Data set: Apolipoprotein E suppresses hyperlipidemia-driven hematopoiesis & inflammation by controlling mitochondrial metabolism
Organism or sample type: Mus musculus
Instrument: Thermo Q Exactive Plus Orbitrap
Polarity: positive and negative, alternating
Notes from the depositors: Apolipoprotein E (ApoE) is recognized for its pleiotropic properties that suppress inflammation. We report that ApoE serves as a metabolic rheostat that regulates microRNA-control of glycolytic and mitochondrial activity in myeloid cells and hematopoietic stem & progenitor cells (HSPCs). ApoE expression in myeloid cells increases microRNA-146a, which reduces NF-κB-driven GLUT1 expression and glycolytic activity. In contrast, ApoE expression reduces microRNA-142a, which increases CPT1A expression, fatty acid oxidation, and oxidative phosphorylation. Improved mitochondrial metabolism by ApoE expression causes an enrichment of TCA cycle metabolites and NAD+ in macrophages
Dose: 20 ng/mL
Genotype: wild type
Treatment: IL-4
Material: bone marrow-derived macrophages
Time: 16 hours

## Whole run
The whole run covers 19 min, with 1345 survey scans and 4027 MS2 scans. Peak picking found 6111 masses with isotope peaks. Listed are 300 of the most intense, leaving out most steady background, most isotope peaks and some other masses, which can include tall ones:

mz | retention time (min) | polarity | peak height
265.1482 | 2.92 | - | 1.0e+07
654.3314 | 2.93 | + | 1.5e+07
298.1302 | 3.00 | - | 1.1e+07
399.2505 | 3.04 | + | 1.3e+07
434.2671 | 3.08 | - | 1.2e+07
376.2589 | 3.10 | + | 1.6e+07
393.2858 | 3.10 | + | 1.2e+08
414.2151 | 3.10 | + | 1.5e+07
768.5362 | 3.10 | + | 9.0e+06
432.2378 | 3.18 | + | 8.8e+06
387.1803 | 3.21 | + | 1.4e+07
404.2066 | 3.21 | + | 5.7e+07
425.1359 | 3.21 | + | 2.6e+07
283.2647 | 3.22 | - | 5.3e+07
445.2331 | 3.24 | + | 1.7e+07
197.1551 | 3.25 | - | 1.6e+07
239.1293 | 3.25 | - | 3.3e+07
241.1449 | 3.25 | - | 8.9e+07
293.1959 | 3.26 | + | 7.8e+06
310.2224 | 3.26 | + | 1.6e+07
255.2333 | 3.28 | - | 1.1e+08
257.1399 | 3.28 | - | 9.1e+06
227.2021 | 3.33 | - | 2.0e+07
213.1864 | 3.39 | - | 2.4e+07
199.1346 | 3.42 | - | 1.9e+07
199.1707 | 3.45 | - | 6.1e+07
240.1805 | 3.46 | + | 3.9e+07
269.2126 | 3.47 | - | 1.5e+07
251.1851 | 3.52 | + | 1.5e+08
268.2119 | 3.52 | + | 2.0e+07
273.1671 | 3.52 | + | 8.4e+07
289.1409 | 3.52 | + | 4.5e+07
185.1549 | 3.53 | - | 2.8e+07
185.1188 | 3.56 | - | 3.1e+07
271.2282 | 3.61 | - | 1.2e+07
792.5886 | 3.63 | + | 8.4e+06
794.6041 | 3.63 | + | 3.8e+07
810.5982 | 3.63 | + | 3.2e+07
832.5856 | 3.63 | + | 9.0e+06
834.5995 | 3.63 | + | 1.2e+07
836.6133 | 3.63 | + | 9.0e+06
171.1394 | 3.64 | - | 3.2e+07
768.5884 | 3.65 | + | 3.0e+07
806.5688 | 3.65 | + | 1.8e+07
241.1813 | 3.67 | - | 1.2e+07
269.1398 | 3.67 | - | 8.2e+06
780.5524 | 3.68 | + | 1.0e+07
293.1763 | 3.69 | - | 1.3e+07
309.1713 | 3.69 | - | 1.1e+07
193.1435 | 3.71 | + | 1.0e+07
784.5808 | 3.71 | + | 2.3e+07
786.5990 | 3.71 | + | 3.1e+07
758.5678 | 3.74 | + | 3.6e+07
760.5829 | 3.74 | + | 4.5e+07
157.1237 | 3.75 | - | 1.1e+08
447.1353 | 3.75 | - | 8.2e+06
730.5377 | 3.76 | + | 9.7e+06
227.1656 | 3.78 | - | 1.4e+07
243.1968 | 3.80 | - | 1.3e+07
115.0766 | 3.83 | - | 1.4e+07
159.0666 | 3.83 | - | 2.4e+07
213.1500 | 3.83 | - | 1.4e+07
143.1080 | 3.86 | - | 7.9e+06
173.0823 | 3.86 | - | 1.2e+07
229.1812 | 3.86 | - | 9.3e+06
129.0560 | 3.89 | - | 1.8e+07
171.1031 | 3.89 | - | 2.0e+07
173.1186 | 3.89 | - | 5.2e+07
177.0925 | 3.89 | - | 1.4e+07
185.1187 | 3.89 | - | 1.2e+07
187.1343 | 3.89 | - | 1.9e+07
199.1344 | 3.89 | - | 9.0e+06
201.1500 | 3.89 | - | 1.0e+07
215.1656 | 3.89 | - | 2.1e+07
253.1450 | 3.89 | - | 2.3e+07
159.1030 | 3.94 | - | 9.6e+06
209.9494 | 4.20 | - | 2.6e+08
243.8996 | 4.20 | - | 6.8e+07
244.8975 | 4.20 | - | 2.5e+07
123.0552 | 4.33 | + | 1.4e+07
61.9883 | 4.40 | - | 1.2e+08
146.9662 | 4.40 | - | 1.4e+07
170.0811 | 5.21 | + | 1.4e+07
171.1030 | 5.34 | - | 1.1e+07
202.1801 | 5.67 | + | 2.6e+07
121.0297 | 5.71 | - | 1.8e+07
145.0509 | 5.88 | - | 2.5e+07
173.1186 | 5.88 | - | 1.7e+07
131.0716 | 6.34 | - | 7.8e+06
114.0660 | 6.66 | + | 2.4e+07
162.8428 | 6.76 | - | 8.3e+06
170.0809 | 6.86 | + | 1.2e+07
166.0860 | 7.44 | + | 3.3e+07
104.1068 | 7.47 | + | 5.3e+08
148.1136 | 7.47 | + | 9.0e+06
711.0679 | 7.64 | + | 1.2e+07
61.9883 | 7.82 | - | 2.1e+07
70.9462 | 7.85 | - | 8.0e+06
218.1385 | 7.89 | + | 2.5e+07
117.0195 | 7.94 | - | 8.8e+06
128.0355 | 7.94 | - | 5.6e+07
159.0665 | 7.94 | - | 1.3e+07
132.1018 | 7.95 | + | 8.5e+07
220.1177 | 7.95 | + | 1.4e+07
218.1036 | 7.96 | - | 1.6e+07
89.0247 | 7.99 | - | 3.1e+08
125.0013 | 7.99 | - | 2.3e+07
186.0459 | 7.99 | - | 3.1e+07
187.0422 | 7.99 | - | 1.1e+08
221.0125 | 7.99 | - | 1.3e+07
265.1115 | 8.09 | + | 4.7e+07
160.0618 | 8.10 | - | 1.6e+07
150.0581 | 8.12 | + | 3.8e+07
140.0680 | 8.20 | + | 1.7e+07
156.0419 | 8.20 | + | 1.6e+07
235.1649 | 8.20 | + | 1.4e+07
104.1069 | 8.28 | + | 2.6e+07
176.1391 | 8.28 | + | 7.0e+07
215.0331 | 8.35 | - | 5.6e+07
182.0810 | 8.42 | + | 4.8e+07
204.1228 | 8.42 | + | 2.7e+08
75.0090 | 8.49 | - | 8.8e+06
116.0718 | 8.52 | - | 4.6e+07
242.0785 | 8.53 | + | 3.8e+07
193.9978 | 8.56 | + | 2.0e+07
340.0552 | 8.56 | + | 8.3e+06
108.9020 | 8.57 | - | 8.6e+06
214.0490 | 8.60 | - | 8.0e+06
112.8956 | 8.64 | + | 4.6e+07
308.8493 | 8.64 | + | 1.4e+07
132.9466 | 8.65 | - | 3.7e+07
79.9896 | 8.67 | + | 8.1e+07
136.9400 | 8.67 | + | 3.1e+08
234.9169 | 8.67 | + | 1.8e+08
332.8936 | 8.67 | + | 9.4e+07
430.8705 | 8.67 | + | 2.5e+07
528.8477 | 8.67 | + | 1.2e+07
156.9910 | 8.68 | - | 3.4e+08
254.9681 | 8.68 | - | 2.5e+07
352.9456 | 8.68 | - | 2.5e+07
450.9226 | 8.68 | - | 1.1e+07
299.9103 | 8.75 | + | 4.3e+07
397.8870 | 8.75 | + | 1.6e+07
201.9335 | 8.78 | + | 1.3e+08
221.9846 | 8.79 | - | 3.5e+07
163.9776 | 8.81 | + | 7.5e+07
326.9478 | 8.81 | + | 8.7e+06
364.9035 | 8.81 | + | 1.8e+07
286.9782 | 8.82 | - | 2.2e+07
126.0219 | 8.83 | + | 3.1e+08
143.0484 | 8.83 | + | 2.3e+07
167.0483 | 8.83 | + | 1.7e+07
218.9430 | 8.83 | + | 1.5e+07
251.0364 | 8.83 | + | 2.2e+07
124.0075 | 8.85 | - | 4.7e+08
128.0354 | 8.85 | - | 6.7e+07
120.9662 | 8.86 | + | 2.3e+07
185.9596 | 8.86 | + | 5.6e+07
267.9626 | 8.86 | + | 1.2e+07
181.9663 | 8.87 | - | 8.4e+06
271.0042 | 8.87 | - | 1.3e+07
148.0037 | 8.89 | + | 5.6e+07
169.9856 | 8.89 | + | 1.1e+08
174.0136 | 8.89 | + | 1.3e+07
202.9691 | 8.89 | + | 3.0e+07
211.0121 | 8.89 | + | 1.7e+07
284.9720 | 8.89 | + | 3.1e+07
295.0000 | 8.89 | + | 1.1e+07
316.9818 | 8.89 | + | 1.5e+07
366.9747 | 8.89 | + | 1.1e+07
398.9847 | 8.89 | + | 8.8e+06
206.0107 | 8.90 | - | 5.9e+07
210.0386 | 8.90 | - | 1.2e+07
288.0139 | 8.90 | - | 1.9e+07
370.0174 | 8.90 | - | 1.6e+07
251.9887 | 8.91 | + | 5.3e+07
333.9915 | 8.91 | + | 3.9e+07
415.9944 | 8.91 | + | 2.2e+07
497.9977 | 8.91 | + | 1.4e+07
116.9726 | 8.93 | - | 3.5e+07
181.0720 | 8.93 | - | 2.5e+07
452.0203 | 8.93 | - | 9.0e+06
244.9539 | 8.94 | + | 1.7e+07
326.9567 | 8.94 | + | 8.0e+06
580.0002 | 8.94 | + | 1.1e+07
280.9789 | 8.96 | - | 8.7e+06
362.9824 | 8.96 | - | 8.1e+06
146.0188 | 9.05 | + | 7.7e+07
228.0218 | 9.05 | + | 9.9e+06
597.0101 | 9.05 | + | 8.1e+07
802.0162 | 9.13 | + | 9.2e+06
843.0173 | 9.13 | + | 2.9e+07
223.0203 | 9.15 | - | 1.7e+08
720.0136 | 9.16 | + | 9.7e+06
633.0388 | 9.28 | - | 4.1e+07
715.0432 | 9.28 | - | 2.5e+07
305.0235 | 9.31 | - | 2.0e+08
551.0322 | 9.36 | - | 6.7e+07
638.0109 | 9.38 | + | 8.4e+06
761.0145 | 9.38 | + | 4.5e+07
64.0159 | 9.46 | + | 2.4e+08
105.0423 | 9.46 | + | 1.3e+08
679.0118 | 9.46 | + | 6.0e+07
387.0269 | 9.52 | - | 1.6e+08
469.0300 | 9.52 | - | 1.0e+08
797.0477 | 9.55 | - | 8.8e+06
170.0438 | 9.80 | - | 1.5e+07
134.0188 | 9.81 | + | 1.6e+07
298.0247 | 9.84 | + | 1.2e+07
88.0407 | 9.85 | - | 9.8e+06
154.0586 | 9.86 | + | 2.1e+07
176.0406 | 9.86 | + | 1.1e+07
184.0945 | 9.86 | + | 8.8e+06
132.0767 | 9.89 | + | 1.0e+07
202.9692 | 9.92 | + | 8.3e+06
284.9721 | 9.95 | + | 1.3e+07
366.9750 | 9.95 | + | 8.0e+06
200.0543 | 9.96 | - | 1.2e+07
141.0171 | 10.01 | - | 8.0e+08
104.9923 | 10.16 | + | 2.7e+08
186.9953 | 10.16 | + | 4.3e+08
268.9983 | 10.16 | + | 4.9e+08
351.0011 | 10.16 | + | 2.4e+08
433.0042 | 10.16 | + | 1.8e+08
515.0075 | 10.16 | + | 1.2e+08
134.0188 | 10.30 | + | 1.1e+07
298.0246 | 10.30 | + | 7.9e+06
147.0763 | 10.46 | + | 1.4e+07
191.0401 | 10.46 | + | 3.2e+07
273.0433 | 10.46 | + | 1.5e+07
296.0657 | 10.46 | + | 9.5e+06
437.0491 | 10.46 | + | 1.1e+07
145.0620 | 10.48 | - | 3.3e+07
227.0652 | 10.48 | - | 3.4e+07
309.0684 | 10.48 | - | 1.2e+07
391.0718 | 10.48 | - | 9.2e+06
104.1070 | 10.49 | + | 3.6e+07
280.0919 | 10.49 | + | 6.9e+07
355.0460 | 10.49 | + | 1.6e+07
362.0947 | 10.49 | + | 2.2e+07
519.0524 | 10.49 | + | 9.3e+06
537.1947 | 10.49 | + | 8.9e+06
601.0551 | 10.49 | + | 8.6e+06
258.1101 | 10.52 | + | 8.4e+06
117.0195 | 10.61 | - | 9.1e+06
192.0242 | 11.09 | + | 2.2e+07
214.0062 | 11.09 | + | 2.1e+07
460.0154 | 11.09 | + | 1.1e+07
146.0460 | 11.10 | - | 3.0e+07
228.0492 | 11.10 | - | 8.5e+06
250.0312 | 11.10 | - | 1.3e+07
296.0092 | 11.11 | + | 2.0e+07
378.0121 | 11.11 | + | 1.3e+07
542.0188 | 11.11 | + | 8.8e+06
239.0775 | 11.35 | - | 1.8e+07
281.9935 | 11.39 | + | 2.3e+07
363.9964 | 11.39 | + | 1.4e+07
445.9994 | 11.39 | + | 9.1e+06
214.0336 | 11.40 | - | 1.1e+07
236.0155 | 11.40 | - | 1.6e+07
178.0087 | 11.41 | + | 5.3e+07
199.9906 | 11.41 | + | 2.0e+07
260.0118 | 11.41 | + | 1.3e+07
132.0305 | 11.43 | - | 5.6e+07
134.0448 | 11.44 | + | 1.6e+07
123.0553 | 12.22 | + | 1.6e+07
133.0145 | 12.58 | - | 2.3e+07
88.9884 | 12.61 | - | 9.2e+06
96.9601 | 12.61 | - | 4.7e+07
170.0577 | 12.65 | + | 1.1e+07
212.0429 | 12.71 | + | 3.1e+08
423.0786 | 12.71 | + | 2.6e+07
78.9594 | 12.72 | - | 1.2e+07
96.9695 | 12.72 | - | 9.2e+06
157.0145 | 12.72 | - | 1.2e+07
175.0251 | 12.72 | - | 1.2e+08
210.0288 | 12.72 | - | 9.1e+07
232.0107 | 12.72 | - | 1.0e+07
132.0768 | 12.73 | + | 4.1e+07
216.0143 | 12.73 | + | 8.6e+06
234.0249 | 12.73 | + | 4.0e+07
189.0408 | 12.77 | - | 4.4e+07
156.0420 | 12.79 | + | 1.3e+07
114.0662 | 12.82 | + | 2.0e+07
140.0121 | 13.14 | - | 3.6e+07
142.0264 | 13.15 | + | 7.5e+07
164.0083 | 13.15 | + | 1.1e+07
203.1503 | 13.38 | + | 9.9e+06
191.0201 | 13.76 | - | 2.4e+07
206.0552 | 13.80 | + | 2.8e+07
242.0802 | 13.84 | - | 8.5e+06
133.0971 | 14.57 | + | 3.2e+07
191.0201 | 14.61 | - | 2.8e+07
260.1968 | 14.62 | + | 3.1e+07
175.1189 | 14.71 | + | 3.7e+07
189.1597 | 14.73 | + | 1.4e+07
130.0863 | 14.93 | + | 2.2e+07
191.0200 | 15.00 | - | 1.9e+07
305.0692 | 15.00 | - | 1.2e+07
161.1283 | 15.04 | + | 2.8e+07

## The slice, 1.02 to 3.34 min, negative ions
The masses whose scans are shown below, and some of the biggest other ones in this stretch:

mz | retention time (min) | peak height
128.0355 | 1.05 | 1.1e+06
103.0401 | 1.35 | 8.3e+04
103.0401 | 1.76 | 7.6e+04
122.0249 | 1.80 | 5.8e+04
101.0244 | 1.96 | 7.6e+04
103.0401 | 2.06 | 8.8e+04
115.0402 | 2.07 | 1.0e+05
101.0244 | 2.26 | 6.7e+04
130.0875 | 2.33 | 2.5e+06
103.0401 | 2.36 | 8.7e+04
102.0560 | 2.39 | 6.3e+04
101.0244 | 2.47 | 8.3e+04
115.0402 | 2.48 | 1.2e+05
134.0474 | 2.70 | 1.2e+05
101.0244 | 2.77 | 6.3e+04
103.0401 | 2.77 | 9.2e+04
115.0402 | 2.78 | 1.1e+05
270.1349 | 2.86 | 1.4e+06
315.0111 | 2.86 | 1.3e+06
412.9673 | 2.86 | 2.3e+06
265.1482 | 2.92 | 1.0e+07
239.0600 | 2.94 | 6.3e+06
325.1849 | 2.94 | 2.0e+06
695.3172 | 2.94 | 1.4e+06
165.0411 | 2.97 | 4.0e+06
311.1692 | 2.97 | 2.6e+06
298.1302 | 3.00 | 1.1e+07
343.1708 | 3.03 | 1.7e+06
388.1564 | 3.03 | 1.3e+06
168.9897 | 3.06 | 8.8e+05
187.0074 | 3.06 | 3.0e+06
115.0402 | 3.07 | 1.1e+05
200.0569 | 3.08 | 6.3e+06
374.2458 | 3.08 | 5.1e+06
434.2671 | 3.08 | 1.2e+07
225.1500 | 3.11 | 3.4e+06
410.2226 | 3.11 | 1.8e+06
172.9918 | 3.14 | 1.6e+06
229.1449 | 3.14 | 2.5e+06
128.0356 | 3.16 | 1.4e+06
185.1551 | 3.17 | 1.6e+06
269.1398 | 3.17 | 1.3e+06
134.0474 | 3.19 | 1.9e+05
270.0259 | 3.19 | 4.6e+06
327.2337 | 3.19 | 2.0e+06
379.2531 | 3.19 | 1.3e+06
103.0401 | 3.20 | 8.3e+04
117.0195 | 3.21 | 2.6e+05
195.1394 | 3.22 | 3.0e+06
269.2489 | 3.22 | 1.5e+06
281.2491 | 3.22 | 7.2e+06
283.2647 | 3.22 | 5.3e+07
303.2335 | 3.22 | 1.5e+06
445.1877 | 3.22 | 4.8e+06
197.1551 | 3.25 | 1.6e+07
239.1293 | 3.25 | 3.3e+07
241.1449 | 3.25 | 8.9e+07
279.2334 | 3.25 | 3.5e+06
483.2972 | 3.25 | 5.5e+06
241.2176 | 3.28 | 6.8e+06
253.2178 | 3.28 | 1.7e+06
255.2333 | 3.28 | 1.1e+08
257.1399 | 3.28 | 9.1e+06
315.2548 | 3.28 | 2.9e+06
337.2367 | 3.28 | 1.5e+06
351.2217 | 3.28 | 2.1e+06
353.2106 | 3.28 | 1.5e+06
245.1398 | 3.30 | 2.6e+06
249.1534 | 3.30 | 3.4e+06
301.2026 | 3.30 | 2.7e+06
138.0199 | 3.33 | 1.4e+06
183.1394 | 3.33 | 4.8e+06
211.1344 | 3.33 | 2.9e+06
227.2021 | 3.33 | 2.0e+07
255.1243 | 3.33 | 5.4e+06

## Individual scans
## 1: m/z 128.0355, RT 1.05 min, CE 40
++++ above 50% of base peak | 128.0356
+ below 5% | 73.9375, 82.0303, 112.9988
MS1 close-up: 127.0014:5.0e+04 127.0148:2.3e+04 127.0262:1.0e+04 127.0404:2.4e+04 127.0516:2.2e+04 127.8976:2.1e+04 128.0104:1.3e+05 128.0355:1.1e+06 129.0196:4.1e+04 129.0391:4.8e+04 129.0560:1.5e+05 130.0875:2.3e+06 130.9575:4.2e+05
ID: Ion formula C5H6NO3-; adduct and structure open.

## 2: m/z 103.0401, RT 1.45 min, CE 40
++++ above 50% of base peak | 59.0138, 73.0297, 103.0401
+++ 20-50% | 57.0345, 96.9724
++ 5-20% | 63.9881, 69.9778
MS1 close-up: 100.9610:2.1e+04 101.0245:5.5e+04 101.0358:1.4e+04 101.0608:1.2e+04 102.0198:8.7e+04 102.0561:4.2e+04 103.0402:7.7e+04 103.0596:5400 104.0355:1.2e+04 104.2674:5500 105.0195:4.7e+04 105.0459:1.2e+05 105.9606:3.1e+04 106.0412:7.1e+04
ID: Ion formula C4H7O3-; adduct and structure open. A better scan would help confirm this.
Peak formulas, by exact mass:
- 57.0345 C3H5O-
- 59.0138 C2H3O2-
- 73.0297 C3H5O2-
- 103.0401 precursor

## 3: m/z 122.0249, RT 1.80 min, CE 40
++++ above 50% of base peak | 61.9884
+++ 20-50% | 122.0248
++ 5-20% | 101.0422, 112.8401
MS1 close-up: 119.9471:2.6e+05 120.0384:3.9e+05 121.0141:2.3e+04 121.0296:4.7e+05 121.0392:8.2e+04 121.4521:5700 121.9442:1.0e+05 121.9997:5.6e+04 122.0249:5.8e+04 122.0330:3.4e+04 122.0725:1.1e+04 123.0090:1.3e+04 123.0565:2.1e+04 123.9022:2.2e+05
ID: Ion formula C6H4NO2-; adduct and structure open. Some main peaks are unassigned, so the spectrum may be mixed. The spectrum may be mixed.

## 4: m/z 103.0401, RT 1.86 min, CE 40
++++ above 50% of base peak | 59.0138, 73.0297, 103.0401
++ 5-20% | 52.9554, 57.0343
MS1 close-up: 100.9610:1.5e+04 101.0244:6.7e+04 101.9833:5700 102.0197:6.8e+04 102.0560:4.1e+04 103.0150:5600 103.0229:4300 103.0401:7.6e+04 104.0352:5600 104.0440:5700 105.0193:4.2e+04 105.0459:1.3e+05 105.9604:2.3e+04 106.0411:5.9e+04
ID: Ion formula C4H7O3-; adduct and structure open. Class: Organooxygen compounds.
Peak formulas, by exact mass:
- 57.0343 C3H5O-
- 59.0138 C2H3O2-
- 73.0297 C3H5O2-
- 103.0401 precursor

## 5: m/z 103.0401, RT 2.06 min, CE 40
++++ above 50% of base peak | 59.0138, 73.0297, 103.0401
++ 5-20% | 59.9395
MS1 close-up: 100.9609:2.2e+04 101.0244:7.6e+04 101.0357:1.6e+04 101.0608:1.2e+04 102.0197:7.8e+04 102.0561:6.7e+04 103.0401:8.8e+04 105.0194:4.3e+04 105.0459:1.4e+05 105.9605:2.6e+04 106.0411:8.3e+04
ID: Ion formula C4H7O3-; adduct and structure open.
Peak formulas, by exact mass:
- 59.0138 C2H3O2-
- 73.0297 C3H5O2-
- 103.0401 precursor

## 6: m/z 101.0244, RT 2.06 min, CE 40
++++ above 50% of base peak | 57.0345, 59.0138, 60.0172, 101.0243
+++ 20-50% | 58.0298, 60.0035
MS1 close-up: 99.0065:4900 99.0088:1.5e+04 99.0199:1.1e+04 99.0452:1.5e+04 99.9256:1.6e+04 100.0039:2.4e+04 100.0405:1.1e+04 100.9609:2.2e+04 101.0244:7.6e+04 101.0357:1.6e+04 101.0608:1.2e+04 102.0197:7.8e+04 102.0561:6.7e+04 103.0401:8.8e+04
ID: Ion formula C4H5O3-; adduct and structure open.
Peak formulas, by exact mass:
- 57.0345 C3H5O-
- 59.0138 C2H3O2-
- 101.0243 precursor

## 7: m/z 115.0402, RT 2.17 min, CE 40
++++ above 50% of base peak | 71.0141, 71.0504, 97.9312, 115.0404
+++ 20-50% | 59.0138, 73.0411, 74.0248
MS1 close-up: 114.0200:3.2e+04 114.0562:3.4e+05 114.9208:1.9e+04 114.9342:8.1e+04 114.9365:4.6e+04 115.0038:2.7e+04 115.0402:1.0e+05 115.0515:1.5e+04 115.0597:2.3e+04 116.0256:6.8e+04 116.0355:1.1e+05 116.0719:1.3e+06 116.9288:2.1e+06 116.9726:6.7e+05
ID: Ion formula C5H7O3-; adduct and structure open.
Peak formulas, by exact mass:
- 59.0138 C2H3O2-
- 71.0141 C3H3O2-
- 71.0504 C4H7O-
- 115.0404 precursor

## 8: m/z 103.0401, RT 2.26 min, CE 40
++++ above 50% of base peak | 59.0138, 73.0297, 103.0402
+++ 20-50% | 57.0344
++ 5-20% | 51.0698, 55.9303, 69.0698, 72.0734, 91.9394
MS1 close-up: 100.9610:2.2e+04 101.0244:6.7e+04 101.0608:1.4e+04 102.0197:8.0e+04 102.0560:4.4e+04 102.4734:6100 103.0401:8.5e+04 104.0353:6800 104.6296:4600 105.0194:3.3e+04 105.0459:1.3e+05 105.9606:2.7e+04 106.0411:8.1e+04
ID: Ion formula C4H7O3-; adduct and structure open. Class: Organooxygen compounds.
Peak formulas, by exact mass:
- 57.0344 C3H5O-
- 59.0138 C2H3O2-
- 73.0297 C3H5O2-
- 103.0402 precursor

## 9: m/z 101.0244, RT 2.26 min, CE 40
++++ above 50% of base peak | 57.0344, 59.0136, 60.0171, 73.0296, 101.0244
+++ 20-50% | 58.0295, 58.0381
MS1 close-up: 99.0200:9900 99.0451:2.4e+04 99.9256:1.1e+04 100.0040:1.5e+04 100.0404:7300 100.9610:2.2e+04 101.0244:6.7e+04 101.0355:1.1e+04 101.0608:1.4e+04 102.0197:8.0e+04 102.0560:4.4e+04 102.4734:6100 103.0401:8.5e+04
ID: Ion formula C4H5O3-; adduct and structure open.
Peak formulas, by exact mass:
- 57.0344 C3H5O-
- 59.0136 C2H3O2-
- 73.0296 C3H5O2-
- 101.0244 precursor

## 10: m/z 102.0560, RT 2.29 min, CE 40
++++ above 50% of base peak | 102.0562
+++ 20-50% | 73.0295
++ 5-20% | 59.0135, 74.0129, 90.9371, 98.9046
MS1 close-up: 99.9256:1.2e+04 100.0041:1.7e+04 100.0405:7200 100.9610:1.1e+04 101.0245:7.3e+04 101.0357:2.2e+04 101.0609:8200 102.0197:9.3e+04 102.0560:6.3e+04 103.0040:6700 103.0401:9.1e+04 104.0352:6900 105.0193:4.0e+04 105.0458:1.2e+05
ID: Likely formula C4H9NO2 ([M-H]-, ion C4H8NO2-). The spectrum may be mixed.
Structure candidates for C4H9NO2 [M-H]-, most likely first:
- 3-aminoisobutanoic acid, CC(CN)C(=O)O: 0.10
- none of these: 0.90
Peak formulas, by exact mass:
- 59.0135 C2H3O2-
- 73.0295 C3H5O2-
- 102.0562 precursor

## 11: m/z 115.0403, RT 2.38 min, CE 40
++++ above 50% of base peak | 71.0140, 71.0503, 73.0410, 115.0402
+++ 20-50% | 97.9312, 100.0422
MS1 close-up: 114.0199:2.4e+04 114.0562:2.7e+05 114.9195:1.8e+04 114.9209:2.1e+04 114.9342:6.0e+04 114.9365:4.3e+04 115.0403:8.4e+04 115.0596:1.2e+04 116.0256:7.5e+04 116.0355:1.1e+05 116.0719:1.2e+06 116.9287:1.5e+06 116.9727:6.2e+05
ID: Ion formula C5H7O3-; adduct and structure open.
Peak formulas, by exact mass:
- 71.0140 C3H3O2-
- 71.0503 C4H7O-
- 115.0402 precursor

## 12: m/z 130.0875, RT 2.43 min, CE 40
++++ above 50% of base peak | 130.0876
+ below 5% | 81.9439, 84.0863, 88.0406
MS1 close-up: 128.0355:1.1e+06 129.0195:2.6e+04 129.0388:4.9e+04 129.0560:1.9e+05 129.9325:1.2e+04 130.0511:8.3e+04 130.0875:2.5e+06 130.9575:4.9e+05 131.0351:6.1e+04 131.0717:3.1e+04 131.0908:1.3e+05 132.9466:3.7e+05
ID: Ion formula C6H12NO2-; adduct and structure open.
Peak formulas, by exact mass:
- 88.0406 C3H6NO2-
- 130.0876 precursor

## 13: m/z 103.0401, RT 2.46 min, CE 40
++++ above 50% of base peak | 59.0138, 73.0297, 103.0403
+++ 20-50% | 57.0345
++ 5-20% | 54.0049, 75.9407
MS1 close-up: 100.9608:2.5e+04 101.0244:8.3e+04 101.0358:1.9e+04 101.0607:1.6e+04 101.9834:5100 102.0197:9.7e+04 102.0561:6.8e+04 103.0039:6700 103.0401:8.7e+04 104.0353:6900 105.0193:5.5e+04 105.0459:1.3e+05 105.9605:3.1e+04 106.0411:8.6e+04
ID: Ion formula C4H7O3-; adduct and structure open. Class: Organooxygen compounds.
Peak formulas, by exact mass:
- 57.0345 C3H5O-
- 59.0138 C2H3O2-
- 73.0297 C3H5O2-
- 103.0403 precursor

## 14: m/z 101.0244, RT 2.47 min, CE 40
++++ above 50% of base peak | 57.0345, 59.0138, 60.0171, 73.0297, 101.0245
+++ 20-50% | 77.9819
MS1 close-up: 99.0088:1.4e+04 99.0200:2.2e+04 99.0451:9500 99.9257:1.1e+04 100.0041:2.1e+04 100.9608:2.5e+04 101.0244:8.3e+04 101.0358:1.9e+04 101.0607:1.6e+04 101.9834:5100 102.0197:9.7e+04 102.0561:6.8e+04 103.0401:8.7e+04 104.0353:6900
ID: Ion formula C4H5O3-; adduct and structure open.
Peak formulas, by exact mass:
- 57.0345 C3H5O-
- 59.0138 C2H3O2-
- 73.0297 C3H5O2-
- 101.0245 precursor

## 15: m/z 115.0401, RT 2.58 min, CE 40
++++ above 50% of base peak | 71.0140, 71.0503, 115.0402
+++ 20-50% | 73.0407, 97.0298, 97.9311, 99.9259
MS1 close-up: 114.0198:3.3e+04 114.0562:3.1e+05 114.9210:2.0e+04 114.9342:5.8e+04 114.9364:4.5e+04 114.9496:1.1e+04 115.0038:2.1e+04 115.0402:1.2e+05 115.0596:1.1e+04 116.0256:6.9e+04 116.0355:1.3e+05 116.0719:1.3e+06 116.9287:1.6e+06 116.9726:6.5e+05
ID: Ion formula C5H7O3-; adduct and structure open.
Peak formulas, by exact mass:
- 71.0140 C3H3O2-
- 71.0503 C4H7O-
- 97.0298 C5H5O2-
- 115.0402 precursor

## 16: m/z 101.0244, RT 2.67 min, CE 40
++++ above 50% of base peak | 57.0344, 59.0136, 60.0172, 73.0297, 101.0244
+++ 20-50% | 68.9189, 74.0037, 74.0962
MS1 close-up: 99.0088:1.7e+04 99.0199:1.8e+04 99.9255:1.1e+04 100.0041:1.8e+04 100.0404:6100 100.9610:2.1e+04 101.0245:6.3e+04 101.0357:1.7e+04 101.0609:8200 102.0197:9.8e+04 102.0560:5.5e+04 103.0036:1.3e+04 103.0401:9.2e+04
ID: Ion formula C4H5O3-; adduct and structure open.
Peak formulas, by exact mass:
- 57.0344 C3H5O-
- 59.0136 C2H3O2-
- 73.0297 C3H5O2-
- 101.0244 precursor

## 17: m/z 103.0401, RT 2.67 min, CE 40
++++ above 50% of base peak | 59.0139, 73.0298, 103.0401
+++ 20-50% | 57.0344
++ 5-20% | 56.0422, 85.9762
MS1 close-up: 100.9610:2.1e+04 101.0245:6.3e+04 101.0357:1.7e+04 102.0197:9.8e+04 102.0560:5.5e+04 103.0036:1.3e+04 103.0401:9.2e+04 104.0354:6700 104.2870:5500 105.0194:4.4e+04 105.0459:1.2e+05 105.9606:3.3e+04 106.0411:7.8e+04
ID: Ion formula C4H7O3-; adduct and structure open. Class: Organooxygen compounds.
Peak formulas, by exact mass:
- 57.0344 C3H5O-
- 59.0139 C2H3O2-
- 73.0298 C3H5O2-
- 103.0401 precursor

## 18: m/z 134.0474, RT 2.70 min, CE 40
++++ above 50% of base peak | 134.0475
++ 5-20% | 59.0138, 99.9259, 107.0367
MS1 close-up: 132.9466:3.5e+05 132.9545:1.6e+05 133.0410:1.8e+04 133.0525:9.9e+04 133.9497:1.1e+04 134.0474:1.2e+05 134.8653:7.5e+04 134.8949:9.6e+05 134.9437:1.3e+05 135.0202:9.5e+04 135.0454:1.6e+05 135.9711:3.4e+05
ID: Ion formula C5H4N5-; adduct and structure open.
Peak formulas, by exact mass:
- 107.0367 C4H3N4-
- 134.0475 precursor

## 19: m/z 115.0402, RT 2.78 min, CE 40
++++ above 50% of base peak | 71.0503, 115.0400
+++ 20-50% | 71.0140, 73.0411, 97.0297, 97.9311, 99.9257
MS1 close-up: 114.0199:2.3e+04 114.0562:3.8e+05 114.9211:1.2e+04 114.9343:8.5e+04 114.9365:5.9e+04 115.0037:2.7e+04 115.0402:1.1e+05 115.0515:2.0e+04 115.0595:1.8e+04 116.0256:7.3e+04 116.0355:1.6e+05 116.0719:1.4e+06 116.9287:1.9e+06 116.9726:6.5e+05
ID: Ion formula C5H7O3-; adduct and structure open.
Peak formulas, by exact mass:
- 71.0140 C3H3O2-
- 71.0503 C4H7O-
- 97.0297 C5H5O2-
- 115.0400 precursor

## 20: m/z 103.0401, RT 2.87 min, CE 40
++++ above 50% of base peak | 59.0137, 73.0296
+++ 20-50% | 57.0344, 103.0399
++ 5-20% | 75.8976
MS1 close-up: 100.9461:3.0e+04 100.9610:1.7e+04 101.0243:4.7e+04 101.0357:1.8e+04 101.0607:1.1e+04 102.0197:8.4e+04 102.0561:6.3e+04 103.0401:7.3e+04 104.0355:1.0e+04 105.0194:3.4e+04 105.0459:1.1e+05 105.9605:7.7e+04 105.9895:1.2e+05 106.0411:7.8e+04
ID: Ion formula C4H7O3-; adduct and structure open. Class: Organooxygen compounds.
Peak formulas, by exact mass:
- 57.0344 C3H5O-
- 59.0137 C2H3O2-
- 73.0296 C3H5O2-
- 103.0399 precursor

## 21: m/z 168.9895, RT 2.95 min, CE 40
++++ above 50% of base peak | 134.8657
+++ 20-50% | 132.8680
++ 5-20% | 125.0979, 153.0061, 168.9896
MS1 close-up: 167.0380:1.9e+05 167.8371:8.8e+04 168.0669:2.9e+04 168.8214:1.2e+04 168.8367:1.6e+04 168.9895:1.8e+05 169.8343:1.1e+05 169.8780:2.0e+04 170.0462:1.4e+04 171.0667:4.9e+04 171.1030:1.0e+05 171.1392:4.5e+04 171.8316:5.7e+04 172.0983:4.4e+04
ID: Reads as inorganic or metal-containing ion.

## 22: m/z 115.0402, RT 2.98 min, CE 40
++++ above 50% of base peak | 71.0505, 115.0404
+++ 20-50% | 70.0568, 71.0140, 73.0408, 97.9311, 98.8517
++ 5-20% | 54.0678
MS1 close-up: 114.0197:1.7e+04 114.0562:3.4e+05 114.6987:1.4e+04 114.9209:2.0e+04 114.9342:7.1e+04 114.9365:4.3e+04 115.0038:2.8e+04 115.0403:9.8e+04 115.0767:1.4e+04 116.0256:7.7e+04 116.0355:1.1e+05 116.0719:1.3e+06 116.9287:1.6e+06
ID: Ion formula C5H7O3-; adduct and structure open.
Peak formulas, by exact mass:
- 71.0140 C3H3O2-
- 71.0505 C4H7O-
- 115.0404 precursor

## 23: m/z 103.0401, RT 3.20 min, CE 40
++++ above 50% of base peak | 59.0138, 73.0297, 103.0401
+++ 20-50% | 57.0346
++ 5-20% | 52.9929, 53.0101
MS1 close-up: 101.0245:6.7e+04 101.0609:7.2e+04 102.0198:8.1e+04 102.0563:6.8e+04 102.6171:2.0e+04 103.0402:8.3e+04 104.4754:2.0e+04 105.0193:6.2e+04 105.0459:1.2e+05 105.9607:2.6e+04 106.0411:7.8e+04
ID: Ion formula C4H7O3-; adduct and structure open. Class: Organooxygen compounds.
Peak formulas, by exact mass:
- 57.0346 C3H5O-
- 59.0138 C2H3O2-
- 73.0297 C3H5O2-
- 103.0401 precursor

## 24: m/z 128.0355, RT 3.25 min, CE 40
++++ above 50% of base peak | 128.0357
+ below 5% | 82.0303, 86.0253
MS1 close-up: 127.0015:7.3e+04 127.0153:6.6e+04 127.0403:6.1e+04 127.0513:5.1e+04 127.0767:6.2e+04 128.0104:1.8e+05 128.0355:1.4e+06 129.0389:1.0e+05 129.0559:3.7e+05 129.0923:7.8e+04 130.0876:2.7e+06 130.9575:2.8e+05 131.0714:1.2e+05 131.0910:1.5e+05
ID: Ion formula C5H6NO3-; adduct and structure open. Class: Carboxylic acids and derivatives.
Peak formulas, by exact mass:
- 82.0303 C4H4NO-
- 86.0253 C3H4NO2-
- 128.0357 precursor

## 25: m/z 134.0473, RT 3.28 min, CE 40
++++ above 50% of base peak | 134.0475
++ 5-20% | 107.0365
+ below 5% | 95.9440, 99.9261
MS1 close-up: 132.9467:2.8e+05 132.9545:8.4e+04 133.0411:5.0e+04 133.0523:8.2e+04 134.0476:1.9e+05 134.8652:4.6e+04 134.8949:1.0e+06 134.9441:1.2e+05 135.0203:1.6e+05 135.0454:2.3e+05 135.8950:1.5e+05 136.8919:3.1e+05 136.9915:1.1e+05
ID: Ion formula C5H4N5-; adduct and structure open.
Peak formulas, by exact mass:
- 107.0365 C4H3N4-
- 134.0475 precursor

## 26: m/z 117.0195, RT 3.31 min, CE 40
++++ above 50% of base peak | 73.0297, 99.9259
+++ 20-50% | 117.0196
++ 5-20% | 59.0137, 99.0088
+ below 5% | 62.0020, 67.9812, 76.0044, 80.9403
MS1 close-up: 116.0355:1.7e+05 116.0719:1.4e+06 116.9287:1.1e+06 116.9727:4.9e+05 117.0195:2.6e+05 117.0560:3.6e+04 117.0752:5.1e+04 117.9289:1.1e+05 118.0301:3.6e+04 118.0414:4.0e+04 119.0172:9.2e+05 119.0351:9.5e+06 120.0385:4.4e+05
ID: Ion formula C4H5O4-; adduct and structure open.
Peak formulas, by exact mass:
- 59.0137 C2H3O2-
- 73.0297 C3H5O2-
- 99.0088 C4H3O3-
- 117.0196 precursor

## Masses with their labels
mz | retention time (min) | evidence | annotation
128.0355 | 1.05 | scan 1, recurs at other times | probably C5H6NO3- (perhaps background, or a peak's tail)
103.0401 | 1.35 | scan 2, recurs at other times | probably C4H7O3- (perhaps background, or a peak's tail)
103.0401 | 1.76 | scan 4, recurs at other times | C4H7O3- (perhaps background, or a peak's tail)
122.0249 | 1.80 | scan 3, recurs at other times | probably C6H4NO2- (the spectrum may be mixed) (perhaps background, or a peak's tail)
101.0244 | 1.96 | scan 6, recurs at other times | C4H5O3- (perhaps background, or a peak's tail)
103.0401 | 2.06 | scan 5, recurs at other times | C4H7O3- (perhaps background, or a peak's tail)
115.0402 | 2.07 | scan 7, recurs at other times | C5H7O3- (perhaps background, or a peak's tail)
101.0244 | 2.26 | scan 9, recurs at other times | C4H5O3- (perhaps background, or a peak's tail)
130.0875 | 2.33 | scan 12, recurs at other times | C6H12NO2- (perhaps background, or a peak's tail)
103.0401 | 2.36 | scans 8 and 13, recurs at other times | C4H7O3- (perhaps background, or a peak's tail)
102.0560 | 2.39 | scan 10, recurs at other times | probably C4H9NO2 [M-H]- (the spectrum may be mixed) (perhaps background, or a peak's tail)
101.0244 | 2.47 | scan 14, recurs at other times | C4H5O3- (perhaps background, or a peak's tail)
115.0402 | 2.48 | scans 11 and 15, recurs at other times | C5H7O3- (perhaps background, or a peak's tail)
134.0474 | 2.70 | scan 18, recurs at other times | C5H4N5- (perhaps background, or a peak's tail)
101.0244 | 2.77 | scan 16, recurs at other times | C4H5O3- (perhaps background, or a peak's tail)
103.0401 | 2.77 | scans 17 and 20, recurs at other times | C4H7O3- (perhaps background, or a peak's tail)
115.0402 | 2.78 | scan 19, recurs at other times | C5H7O3- (perhaps background, or a peak's tail)
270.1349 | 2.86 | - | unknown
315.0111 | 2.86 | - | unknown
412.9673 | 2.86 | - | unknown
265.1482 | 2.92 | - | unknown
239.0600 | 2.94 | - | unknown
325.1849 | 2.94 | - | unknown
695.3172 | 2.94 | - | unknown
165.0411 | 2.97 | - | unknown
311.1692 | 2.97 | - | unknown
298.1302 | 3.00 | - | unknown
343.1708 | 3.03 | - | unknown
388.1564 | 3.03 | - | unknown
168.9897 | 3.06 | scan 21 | probably an inorganic or metal-containing ion
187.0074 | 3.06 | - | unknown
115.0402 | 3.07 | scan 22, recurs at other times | C5H7O3- (perhaps background, or a peak's tail)
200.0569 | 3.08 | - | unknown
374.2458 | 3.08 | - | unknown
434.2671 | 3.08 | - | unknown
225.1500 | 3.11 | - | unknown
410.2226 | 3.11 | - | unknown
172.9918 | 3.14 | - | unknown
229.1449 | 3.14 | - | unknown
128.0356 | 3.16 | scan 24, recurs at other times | C5H6NO3- (perhaps background, or a peak's tail)
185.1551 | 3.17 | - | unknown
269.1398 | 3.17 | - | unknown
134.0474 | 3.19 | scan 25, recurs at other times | C5H4N5- (perhaps background, or a peak's tail)
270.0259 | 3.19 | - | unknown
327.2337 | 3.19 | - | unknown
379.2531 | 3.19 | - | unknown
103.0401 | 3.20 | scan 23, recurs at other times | C4H7O3- (perhaps background, or a peak's tail)
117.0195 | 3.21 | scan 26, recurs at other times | C4H5O4- (perhaps background, or a peak's tail)
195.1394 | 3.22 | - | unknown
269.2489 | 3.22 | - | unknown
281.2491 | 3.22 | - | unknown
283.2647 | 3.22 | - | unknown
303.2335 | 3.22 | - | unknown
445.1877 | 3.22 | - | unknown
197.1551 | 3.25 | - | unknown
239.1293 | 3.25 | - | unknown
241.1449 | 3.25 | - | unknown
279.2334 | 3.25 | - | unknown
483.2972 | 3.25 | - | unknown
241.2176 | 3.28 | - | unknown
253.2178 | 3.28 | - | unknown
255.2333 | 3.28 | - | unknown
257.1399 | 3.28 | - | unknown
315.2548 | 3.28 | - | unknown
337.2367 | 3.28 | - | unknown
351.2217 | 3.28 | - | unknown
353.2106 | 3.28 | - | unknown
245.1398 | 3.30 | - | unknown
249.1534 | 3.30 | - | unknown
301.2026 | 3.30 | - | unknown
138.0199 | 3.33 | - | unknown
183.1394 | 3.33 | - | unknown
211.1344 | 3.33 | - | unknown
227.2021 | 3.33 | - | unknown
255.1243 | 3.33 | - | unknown